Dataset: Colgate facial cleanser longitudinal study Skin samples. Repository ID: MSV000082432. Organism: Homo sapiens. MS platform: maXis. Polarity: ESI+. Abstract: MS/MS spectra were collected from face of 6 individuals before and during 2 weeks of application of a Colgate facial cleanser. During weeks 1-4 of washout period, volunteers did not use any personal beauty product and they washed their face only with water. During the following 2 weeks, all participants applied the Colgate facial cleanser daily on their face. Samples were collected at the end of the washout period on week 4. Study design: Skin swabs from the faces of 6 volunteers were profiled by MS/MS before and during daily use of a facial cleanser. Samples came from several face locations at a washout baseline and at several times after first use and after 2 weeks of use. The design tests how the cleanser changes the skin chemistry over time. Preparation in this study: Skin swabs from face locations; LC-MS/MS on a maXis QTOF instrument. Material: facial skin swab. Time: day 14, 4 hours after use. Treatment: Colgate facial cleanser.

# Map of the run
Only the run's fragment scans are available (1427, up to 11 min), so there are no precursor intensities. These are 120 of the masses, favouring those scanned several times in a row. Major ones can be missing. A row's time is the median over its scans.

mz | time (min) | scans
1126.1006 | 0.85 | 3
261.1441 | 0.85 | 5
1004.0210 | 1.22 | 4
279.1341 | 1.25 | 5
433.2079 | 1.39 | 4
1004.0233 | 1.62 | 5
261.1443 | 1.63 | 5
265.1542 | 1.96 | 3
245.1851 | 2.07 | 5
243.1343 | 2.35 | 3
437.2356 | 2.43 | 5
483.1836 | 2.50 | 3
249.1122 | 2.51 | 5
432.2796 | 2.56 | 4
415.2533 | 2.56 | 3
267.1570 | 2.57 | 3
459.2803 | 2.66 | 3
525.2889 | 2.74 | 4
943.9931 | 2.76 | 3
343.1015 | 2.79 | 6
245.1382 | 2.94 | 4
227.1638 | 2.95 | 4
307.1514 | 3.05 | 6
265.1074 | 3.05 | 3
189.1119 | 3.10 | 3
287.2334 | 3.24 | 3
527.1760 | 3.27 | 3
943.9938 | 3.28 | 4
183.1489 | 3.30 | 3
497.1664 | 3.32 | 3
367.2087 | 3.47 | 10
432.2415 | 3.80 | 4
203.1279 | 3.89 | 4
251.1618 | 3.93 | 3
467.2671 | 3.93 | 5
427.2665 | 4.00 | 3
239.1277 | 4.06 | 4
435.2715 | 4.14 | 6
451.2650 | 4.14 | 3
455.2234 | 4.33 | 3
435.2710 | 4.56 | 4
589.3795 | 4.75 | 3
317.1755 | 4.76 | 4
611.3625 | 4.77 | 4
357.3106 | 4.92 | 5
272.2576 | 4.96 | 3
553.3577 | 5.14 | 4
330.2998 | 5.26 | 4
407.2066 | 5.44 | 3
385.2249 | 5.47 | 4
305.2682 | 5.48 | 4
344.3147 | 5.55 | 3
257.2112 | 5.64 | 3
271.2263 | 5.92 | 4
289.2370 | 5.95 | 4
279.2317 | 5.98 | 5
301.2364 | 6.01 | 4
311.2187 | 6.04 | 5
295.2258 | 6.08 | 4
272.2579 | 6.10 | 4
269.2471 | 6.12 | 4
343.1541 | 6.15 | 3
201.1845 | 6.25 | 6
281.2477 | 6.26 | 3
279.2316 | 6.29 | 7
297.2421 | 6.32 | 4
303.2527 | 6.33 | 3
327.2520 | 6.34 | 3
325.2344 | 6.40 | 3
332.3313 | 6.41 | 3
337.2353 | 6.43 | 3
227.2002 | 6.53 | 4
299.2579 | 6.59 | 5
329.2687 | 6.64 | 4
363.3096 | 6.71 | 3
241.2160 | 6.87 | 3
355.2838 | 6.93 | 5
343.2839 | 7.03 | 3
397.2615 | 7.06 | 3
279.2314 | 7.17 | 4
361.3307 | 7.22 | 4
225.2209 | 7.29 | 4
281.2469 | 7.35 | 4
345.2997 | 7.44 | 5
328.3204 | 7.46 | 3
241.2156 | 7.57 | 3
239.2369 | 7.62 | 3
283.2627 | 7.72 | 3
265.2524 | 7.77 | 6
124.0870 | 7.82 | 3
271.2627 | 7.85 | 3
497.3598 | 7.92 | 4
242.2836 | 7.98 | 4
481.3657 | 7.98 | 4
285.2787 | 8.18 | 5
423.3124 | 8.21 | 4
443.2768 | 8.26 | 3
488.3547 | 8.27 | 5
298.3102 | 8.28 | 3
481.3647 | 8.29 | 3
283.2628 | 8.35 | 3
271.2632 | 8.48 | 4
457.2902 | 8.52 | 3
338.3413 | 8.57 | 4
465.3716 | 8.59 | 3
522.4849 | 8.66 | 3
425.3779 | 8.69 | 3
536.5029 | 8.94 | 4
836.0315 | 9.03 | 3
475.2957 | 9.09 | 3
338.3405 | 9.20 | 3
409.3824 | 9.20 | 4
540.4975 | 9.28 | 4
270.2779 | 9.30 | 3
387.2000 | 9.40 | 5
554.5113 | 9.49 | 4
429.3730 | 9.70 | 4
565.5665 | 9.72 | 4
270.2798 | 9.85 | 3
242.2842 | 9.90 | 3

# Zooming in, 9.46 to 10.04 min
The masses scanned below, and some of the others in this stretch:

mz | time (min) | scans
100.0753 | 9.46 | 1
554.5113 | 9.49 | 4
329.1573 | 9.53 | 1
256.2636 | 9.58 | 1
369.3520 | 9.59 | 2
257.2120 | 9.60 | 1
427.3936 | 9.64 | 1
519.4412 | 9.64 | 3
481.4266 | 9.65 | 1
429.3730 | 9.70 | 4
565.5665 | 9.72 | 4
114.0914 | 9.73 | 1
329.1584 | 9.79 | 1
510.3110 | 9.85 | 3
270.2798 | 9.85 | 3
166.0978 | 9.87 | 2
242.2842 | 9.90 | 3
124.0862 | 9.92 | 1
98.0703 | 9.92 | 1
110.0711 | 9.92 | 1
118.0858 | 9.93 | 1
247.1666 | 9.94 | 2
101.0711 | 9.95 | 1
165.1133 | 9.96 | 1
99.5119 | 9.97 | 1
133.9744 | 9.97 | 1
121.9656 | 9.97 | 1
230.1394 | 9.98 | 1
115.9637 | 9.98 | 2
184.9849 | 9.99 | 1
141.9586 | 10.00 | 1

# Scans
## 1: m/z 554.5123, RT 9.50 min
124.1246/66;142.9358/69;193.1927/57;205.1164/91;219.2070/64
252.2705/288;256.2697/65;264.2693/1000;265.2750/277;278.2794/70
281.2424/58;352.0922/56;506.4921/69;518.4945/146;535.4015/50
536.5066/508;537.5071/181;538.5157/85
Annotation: Likely formula C34H67NO4 ([M+H]+, ion C34H68NO4+). Estimated probability 0.94.
Annotated peaks:
- 264.2693 = C18H34N+
- 506.4921 = C33H64NO2+ loss of CH4O2
- 518.4945 = C34H64NO2+ loss of 2 H2O
- 536.5066 = C34H66NO3+ loss of H2O

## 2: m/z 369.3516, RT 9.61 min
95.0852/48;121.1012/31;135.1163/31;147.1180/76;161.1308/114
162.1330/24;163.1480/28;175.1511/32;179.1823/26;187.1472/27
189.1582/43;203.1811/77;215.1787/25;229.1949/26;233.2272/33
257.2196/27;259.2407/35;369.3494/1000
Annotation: The ion is C27H45+. Estimated probability 0.99. Likely class: Steroids and steroid derivatives.
Chance of each structure:
- CC(C)CCCC(C)C1CC2C3CC=C4CC(O)CCC4(C)C3CCC2(C)C1 as [M+H-H2O]+ (0.06)
- CCCCCCC(C)C1CCC2C3CC=C4CC(O)CCC4(C)C3CCC12C as [M+H-H2O]+ (0.05)
- 5-beta-cholestan-3-beta,6-beta-diol, CC(C)CCCC(C)C1CCC2C3CC(O)C4CC(O)CCC4(C)C3CCC12C as [M+H-2H2O]+ (0.03)
- none of these (0.86)
Annotated peaks:
- 95.0852 = C7H11+
- 121.1012 = C9H13+
- 135.1163 = C10H15+
- 161.1308 = C12H17+
- 163.1480 = C12H19+
- 187.1472 = C14H19+
- 215.1787 = C16H23+
- 229.1949 = C17H25+
- 233.2272 = C17H29+
- 259.2407 = C19H31+
- 369.3494 = precursor

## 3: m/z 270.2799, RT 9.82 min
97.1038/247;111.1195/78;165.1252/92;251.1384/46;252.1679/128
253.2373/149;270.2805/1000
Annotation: Ion formula probably C17H36NO+. This scan alone may not settle the call.

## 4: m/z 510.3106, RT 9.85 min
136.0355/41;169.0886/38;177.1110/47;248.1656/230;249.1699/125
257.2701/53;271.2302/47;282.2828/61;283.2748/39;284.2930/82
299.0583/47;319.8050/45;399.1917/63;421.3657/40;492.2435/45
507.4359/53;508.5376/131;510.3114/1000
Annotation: Ion formula probably C33H40N3O2+. This scan alone may not settle the call.

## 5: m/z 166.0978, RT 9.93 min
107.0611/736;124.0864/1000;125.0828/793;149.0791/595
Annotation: Likely formula C8H11N3O ([M+H]+, ion C8H12N3O+). Estimated probability 0.75.
Annotated peaks:
- 107.0611 = C6H7N2+ loss of C2H5NO
- 124.0864 = C6H10N3+ loss of C2H2O

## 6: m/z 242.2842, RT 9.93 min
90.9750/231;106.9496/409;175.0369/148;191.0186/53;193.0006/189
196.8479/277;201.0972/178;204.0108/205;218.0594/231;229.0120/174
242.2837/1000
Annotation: Ion formula probably C16H36N+. Much of the strong signal is not assigned to this ion.

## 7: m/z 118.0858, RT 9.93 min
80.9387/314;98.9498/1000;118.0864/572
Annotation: Ion formula probably C5H12NO2+. This scan alone may not settle the call. Much of the strong signal is not assigned to this ion.

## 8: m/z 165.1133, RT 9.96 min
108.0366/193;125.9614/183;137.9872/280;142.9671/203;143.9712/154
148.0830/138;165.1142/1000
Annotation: Ion formula probably C8H13N4+. This scan alone may not settle the call.

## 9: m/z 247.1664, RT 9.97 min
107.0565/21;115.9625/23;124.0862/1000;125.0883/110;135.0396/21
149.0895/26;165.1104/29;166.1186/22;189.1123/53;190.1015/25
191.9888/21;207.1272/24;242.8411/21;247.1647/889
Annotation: The ion is C12H19N6+. This scan alone may not settle the call. Estimated probability 0.97.
Annotated peaks:
- 124.0862 = C6H10N3+
- 189.1123 = C10H13N4+ loss of C2H6N2
- 247.1647 = precursor

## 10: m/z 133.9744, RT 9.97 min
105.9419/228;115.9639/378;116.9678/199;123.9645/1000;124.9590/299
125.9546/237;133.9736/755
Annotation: Likely inorganic or metal-containing ion. Estimated probability 0.80.

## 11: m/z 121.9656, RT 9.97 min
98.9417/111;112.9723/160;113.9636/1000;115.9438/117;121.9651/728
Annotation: Likely inorganic or metal-containing ion. This scan alone may not settle the call. Estimated probability 0.73.

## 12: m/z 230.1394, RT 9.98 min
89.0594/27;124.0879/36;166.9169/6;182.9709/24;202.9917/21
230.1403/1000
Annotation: Ion formula probably C12H16N5+. This ion alone may not settle the call.

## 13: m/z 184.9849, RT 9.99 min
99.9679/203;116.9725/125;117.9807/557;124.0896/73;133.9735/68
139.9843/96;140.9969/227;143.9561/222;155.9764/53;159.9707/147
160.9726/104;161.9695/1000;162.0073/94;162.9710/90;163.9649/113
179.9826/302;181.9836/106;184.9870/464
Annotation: Likely inorganic or metal-containing ion. Estimated probability 0.80.

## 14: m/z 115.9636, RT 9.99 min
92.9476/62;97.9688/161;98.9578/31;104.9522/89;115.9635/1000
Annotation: Likely inorganic or metal-containing ion. This scan alone may not settle the call. Estimated probability 0.73.

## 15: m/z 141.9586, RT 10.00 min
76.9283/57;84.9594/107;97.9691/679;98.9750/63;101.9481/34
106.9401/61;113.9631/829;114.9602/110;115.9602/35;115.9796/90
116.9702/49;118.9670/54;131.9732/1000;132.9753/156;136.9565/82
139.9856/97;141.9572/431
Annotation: Likely inorganic or metal-containing ion. Estimated probability 0.80.

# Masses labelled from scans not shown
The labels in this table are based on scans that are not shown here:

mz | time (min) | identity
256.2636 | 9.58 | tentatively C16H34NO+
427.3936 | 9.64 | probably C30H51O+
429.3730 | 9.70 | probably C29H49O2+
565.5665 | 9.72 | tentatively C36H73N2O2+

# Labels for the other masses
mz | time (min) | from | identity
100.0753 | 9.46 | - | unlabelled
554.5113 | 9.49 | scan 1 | probably C34H67NO4 [M+H]+
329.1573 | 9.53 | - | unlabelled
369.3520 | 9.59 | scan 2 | C27H45+
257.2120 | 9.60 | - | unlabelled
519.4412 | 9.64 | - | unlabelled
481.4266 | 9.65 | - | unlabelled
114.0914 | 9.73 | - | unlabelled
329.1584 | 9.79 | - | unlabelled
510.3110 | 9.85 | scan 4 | tentatively C33H40N3O2+
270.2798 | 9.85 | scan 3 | tentatively C17H36NO+
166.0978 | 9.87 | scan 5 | probably C8H11N3O [M+H]+
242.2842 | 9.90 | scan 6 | tentatively C16H36N+ (the spectrum may be mixed)
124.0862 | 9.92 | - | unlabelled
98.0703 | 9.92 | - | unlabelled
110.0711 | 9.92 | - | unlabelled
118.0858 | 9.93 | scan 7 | tentatively C5H12NO2+ (the spectrum may be mixed)
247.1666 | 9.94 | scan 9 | probably C12H19N6+
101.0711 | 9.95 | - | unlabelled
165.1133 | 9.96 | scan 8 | tentatively C8H13N4+
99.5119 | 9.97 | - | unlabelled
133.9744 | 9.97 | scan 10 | probably an inorganic or metal-containing ion
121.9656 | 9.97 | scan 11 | probably an inorganic or metal-containing ion
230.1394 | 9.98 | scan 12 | tentatively C12H16N5+
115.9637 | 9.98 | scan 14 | probably an inorganic or metal-containing ion
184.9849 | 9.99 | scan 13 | probably an inorganic or metal-containing ion
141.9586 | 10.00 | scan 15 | probably an inorganic or metal-containing ion